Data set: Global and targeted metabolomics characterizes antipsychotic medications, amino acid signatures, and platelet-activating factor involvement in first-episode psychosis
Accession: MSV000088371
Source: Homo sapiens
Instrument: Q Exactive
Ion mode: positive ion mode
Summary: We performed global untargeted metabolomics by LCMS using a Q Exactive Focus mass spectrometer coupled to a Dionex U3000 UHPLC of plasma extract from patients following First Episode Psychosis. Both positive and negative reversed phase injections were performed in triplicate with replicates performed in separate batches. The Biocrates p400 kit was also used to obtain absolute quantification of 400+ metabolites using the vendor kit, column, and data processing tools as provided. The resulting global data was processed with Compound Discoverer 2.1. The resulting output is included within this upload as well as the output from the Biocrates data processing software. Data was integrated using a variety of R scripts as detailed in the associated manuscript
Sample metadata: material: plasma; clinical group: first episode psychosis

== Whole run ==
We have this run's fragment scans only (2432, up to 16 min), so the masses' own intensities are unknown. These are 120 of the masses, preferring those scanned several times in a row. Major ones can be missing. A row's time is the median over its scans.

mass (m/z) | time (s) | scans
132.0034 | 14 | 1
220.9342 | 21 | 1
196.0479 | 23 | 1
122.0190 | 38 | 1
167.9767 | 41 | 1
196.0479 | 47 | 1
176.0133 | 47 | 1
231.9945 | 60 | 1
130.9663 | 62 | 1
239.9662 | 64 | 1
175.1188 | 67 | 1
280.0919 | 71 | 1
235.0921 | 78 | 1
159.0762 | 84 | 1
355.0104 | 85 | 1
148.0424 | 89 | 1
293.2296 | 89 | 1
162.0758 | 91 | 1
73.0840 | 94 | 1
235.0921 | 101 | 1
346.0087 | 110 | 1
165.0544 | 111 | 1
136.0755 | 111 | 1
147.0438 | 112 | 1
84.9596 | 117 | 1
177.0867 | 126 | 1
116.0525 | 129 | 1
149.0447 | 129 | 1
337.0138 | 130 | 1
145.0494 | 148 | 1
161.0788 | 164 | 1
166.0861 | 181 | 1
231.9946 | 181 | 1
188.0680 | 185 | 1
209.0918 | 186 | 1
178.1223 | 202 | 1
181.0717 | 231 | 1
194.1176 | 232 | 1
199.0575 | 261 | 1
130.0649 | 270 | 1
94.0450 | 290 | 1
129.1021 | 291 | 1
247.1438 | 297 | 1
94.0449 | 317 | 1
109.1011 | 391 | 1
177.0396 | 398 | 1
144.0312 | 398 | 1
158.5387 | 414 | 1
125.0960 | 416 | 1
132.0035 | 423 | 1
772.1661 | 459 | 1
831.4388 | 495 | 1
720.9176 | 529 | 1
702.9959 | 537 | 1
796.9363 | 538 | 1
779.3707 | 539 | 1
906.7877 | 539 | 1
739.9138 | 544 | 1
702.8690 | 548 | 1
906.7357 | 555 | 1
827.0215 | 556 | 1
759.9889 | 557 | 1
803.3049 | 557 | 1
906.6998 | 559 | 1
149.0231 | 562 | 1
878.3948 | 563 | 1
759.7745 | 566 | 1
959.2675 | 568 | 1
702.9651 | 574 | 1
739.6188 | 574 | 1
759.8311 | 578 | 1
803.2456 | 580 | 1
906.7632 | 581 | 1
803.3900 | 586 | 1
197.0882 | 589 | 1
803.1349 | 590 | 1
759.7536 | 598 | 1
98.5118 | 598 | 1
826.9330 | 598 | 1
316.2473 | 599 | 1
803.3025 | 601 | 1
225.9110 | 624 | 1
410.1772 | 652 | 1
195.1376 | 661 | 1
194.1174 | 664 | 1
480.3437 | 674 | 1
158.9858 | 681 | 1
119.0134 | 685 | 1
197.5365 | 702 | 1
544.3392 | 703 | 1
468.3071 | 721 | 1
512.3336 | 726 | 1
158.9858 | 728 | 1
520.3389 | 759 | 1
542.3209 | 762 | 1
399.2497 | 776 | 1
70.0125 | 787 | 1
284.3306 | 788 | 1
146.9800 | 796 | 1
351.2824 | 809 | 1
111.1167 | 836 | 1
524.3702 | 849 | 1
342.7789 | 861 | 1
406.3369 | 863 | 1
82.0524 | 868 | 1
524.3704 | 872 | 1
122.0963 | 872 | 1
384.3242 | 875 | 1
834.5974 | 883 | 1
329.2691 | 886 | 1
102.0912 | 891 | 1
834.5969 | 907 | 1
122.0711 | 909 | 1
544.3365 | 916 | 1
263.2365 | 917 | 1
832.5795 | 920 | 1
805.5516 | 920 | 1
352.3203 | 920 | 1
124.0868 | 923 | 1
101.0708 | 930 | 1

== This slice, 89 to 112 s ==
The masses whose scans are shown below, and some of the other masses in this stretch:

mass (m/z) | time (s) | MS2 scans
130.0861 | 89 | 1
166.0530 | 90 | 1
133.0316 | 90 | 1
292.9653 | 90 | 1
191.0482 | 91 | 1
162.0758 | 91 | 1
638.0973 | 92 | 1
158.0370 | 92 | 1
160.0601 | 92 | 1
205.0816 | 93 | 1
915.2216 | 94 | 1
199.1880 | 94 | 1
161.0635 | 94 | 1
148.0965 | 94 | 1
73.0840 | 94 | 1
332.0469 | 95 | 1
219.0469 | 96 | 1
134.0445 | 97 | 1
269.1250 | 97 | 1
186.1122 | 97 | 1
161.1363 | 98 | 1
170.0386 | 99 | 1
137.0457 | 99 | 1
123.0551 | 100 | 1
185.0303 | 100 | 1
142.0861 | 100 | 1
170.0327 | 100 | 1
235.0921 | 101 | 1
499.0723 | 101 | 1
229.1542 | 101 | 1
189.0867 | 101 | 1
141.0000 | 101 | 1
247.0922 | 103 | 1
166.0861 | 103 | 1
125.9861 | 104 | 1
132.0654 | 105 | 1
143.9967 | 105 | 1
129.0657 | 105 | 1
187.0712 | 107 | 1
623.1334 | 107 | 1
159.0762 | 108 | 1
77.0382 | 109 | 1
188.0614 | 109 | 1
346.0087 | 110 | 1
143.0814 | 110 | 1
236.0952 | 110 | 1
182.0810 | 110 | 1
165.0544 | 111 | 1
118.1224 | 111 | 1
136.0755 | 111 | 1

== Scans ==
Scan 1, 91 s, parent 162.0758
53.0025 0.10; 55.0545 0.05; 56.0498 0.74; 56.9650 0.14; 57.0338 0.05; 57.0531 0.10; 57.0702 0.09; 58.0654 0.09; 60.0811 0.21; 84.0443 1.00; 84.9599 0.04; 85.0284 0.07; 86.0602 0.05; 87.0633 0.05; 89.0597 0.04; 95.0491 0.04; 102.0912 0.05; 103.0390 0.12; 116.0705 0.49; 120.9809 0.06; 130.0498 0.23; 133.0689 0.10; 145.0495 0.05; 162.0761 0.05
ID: [M+H]+ of C6H11NO4, probably Glutamic acid gamma methyl ester, COC(=O)CCC(N)C(=O)O.
Assigned peaks:
53.0025 C3HO+
55.0545 C4H7+ loss of C2H5NO4
56.0498 C3H6N+ loss of C3H6O4
57.0338 C3H5O+ loss of C3H7NO3
57.0702 C4H9+ loss of C2H3NO4
58.0654 C3H8N+ loss of C3H4O4
60.0811 C3H10N+ loss of C3H2O4
84.0443 C4H6NO+ loss of C2H6O3
85.0284 C4H5O2+ loss of C2H7NO2
86.0602 C4H8NO+ loss of C2H4O3
89.0597 C4H9O2+ loss of C2H3NO2
103.0390 C4H7O3+ loss of C2H5NO
116.0705 C5H10NO2+ loss of CH2O2
130.0498 C5H8NO3+ loss of CH4O
145.0495 C6H9O4+ loss of NH3
162.0761 C6H12NO4+ precursor
Candidates for C6H11NO4 [M+H]+, with the chance of each:
Glutamic acid gamma methyl ester, COC(=O)CCC(N)C(=O)O 0.82
none of these 0.18

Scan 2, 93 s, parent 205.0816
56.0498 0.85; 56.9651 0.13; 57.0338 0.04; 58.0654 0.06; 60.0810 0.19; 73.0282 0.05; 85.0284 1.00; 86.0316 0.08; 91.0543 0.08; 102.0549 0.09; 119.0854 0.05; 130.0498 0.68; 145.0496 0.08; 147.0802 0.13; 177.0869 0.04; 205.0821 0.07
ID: Likely formula C7H12N2O5 ([M+H]+, ion C7H13N2O5+).
Assigned peaks:
56.0498 C3H6N+ loss of C4H7NO5
57.0338 C3H5O+ loss of C4H8N2O4
58.0654 C3H8N+ loss of C4H5NO5
60.0810 C3H10N+ loss of C4H3NO5
73.0282 C3H5O2+ loss of C4H8N2O3
85.0284 C4H5O2+ loss of C3H8N2O3
102.0549 C4H8NO2+ loss of C3H5NO3
130.0498 C5H8NO3+ loss of C2H5NO2
145.0496 C6H9O4+ loss of CH4N2O
177.0869 C6H13N2O4+ loss of CO
205.0821 C7H13N2O5+ precursor
Candidates for C7H12N2O5 [M+H]+, with the chance of each:
glycyl-glutamate, NCC(=O)NC(CCC(=O)O)C(=O)O 0.16
Glutamylglycine, NC(CCC(=O)NCC(=O)O)C(=O)O 0.06
2-amino-5-(2-aminoacetyl)oxy-5-oxopentanoic acid, NCC(=O)OC(=O)CCC(N)C(=O)O 0.05
none of these 0.73

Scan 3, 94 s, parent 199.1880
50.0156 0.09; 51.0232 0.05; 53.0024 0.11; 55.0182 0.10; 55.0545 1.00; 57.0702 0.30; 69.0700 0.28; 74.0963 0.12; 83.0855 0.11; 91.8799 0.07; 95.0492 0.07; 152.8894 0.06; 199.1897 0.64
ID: Likely formula C12H23NO ([M+H]+, ion C12H24NO+). The selected precursor is its M+1 isotope peak.

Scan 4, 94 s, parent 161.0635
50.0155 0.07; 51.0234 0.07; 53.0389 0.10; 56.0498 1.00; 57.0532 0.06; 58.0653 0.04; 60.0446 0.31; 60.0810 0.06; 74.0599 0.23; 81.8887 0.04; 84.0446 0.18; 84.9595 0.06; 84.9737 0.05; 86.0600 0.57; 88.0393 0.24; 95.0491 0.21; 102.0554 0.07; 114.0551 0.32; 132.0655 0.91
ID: Ion formula C6H10NO4+; adduct and structure open. The selected precursor is its M+1 isotope peak.

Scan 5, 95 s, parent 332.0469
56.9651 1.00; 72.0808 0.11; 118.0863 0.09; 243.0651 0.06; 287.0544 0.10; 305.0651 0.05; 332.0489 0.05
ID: Low-mass fragments fit 118.0863 C5H12NO2+, 72.0808 C4H10N+.

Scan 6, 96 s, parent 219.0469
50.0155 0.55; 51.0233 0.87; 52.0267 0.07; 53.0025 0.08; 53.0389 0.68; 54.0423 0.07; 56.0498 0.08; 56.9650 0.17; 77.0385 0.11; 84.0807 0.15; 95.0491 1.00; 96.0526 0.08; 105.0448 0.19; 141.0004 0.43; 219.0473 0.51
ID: Precursor loses C6H6 to 141.0004. Low-mass fragments fit 95.0491 C6H7O+, 77.0385 C6H5+, 53.0389 C4H5+, 51.0233 C4H3+.

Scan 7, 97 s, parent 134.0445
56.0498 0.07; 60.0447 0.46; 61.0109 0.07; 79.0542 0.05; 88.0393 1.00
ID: [M+H]+ of C4H7NO4, probably Iminodiacetic acid, O=C(O)CNCC(=O)O.
Assigned peaks:
56.0498 C3H6N+ loss of CH2O4
60.0447 C2H6NO+ loss of C2H2O3
88.0393 C3H6NO2+ loss of CH2O2
Candidates for C4H7NO4 [M+H]+, with the chance of each:
Iminodiacetic acid, O=C(O)CNCC(=O)O 0.75
none of these 0.25

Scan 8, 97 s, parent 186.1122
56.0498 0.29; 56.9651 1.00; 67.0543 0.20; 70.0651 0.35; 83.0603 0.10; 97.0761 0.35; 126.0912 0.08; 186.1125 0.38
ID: Ion formula probably C9H16NO3+. A better scan would help confirm this. Some main peaks are unassigned, so the spectrum may be mixed.

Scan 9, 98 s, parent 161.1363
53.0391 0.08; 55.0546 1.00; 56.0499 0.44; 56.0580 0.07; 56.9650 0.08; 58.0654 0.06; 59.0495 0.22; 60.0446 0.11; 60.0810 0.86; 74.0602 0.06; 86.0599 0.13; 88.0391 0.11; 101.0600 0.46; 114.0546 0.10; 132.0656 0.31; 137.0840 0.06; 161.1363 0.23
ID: Ion formula C8H18NO2+; adduct and structure open. The selected precursor is its M+1 isotope peak.

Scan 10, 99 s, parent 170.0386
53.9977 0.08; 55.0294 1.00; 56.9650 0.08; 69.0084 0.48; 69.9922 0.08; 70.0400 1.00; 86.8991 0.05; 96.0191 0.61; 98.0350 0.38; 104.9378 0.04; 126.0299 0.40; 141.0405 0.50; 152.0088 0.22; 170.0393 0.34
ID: [M+H]+ of C5H4N4O3, probably Uric acid, O=c1[nH]c(=O)c2[nH]c(O)nc2[nH]1. The selected precursor is its M+1 isotope peak.

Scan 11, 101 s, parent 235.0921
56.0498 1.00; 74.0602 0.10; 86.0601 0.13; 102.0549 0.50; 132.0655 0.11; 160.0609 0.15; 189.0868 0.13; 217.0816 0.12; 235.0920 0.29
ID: [M+H]+ of C8H14N2O6; best candidate, uncertain: Ethylenediaminetriacetic acid, O=C(O)CNCCN(CC(=O)O)CC(=O)O. Class: Carboxylic acids and derivatives.
Assigned peaks:
56.0498 C3H6N+ loss of C5H9NO6
74.0602 C3H8NO+ loss of C5H7NO5
86.0601 C4H8NO+ loss of C4H7NO5
102.0549 C4H8NO2+ loss of C4H7NO4
132.0655 C5H10NO3+ loss of C3H5NO3
160.0609 C6H10NO4+ loss of C2H5NO2
189.0868 C7H13N2O4+ loss of CH2O2
217.0816 C8H13N2O5+ loss of H2O
235.0920 C8H15N2O6+ precursor
Candidates for C8H14N2O6 [M+H]+, with the chance of each:
Ethylenediaminetriacetic acid, O=C(O)CNCCN(CC(=O)O)CC(=O)O 0.69
none of these 0.31

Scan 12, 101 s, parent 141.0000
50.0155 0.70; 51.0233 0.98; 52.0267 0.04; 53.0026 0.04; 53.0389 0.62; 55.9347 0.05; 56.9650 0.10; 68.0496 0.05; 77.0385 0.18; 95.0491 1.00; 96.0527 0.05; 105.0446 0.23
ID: Ion formula C6H5O2S+; adduct and structure open.
Assigned peaks:
50.0155 C4H2+•
51.0233 C4H3+ loss of C2H2O2S
53.0026 C3HO+ loss of C3H4OS
53.0389 C4H5+ loss of C2O2S
77.0385 C6H5+ loss of O2S

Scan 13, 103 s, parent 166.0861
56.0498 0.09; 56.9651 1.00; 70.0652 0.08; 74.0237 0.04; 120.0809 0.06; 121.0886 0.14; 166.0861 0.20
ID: Ion formula probably C9H12NO2+. Some main peaks are unassigned, so the spectrum may be mixed.

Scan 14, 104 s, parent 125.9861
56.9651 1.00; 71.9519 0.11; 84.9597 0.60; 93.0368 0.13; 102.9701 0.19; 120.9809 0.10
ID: Likely inorganic or metal-containing ion.

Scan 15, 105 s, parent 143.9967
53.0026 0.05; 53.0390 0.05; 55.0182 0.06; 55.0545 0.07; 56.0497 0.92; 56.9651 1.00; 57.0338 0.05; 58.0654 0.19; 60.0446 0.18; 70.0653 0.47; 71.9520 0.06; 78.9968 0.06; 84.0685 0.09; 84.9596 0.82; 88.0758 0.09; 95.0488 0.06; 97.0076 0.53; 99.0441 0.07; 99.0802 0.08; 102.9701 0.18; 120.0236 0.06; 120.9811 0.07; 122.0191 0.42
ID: Low-mass fragments fit 55.0182 C3H3O+.

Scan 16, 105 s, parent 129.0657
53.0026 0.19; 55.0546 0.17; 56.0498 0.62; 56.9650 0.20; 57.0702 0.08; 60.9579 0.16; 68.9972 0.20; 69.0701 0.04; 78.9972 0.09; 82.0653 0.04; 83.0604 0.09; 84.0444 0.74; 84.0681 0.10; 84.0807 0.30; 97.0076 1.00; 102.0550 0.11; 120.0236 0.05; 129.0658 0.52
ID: Ion formula probably C5H9N2O2+.
Assigned peaks:
53.0026 C3HO+ loss of C2H8N2O
55.0546 C4H7+ loss of CH2N2O2
56.0498 C3H6N+ loss of C2H3NO2
57.0702 C4H9+ loss of CN2O2
68.9972 C3HO2+ loss of C2H8N2
83.0604 C4H7N2+ loss of CH2O2
84.0444 C4H6NO+ loss of CH3NO
102.0550 C4H8NO2+ loss of HCN
129.0658 C5H9N2O2+ precursor
Candidates for C5H10N2O3 [M+H-H2O]+, with the chance of each:
Glutamine, NC(=O)CCC(N)C(=O)O 0.16
none of these 0.84

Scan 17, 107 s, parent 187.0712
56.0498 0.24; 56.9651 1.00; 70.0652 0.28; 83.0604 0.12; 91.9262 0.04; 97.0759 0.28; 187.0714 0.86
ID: Ion formula C7H11N2O4+; adduct and structure open. A better scan would help confirm this.

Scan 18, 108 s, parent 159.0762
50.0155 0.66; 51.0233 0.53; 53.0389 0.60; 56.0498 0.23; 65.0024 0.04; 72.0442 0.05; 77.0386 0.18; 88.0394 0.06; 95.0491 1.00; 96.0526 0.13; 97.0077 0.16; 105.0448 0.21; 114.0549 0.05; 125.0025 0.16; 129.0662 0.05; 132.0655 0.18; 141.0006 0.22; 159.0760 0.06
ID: Ion formula probably C6H11N2O3+. Another ion of the same compound would help confirm this.
Assigned peaks:
50.0155 C4H2+•
51.0233 C4H3+ loss of C2H8N2O3
53.0389 C4H5+ loss of C2H6N2O3
56.0498 C3H6N+ loss of C3H5NO3
65.0024 C4HO+
72.0442 C3H6NO+ loss of C3H5NO2
88.0394 C3H6NO2+ loss of C3H5NO
105.0448 C6H5N2+ loss of 3 H2O
114.0549 C5H8NO2+ loss of CH3NO
129.0662 C5H9N2O2+ loss of CH2O
132.0655 C5H10NO3+ loss of HCN
159.0760 C6H11N2O3+ precursor

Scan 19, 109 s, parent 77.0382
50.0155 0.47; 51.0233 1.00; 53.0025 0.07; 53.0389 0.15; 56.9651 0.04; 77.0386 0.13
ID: [M+H-H2O]+ of C6H6O; best candidate, uncertain: Phenol, Oc1ccccc1.
Assigned peaks:
50.0155 C4H2+•
51.0233 C4H3+ loss of C2H2
77.0386 C6H5+ precursor
Candidates for C6H6O [M+H-H2O]+, with the chance of each:
Phenol, Oc1ccccc1 0.68
none of these 0.32

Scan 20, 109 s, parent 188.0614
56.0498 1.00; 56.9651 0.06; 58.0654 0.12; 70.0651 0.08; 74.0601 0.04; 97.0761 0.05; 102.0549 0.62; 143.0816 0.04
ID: Low-mass fragments fit 97.0761 C5H9N2+.

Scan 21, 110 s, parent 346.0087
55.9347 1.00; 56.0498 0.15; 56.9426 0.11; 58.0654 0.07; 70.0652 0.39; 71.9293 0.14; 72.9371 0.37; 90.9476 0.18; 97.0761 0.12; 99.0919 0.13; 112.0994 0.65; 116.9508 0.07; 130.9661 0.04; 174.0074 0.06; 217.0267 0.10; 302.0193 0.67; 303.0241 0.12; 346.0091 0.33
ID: Likely iron adduct ion: FeC10H14N2O8+.

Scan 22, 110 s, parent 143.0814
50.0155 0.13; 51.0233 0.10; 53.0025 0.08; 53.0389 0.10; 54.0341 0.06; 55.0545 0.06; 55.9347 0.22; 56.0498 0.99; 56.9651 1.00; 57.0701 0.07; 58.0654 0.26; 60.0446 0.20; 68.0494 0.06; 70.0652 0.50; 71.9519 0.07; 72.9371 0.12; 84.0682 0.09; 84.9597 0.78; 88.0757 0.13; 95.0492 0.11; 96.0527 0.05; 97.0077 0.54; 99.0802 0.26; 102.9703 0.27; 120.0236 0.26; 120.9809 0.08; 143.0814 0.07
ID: Ion formula C6H11N2O2+; adduct and structure open. Some main peaks are unassigned, so the spectrum may be mixed.

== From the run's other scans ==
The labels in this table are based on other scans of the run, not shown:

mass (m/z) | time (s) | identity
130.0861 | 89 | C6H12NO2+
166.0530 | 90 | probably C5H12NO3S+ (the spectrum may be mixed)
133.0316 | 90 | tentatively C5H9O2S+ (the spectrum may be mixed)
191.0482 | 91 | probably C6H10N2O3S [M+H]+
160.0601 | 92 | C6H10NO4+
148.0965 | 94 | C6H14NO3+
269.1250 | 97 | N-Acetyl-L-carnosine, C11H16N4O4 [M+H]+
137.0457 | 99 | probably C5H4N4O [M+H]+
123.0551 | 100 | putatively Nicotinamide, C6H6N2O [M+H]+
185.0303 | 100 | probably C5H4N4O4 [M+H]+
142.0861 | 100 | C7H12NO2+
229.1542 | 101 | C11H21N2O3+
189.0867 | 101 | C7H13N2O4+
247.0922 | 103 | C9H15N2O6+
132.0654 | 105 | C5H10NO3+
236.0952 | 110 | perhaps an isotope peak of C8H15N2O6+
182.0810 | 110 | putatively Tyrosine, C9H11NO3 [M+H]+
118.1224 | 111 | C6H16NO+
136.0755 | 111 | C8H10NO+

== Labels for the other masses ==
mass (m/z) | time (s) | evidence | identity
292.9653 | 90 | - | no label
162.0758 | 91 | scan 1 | likely Glutamic acid gamma methyl ester, C6H11NO4 [M+H]+
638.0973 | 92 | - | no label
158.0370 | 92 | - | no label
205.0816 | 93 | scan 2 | probably C7H12N2O5 [M+H]+
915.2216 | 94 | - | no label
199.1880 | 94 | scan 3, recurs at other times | perhaps an isotope peak of C12H24NO+ (perhaps background, or a peak's tail)
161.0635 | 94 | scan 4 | perhaps an isotope peak of C6H10NO4+
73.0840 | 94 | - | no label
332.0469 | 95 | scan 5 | no label
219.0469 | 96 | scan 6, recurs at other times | no label (perhaps background, or a peak's tail)
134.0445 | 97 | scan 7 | likely Iminodiacetic acid, C4H7NO4 [M+H]+
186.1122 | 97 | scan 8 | tentatively C9H16NO3+ (the spectrum may be mixed)
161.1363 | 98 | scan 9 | perhaps an isotope peak of C8H18NO2+
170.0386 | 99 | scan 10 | perhaps an isotope peak of C5H5N4O3+
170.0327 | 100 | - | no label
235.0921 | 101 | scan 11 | tentatively Ethylenediaminetriacetic acid, C8H14N2O6 [M+H]+
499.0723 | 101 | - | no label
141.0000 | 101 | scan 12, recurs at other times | C6H5O2S+ (perhaps background, or a peak's tail)
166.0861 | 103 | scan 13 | tentatively C9H12NO2+ (the spectrum may be mixed)
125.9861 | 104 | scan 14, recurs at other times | probably an inorganic or metal-containing ion (perhaps background, or a peak's tail)
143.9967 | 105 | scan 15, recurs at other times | no label (perhaps background, or a peak's tail)
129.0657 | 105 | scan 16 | tentatively C5H9N2O2+
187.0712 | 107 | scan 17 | probably C7H11N2O4+
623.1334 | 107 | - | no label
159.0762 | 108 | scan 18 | tentatively C6H11N2O3+
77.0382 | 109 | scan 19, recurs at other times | tentatively Phenol, C6H6O [M+H-H2O]+ (perhaps background, or a peak's tail)
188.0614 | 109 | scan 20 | no label
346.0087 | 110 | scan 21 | probably an iron adduct ion
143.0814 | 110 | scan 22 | probably C6H11N2O2+ (the spectrum may be mixed)
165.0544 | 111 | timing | probably [M+H-NH3]+ of the molecule that gives 182.0810 (putatively Tyrosine)

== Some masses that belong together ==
- At 110 s, 2 masses probably come from one molecule, putatively Tyrosine (C9H11NO3): 182.0810 [M+H]+ and 165.0544 [M+H-NH3]+.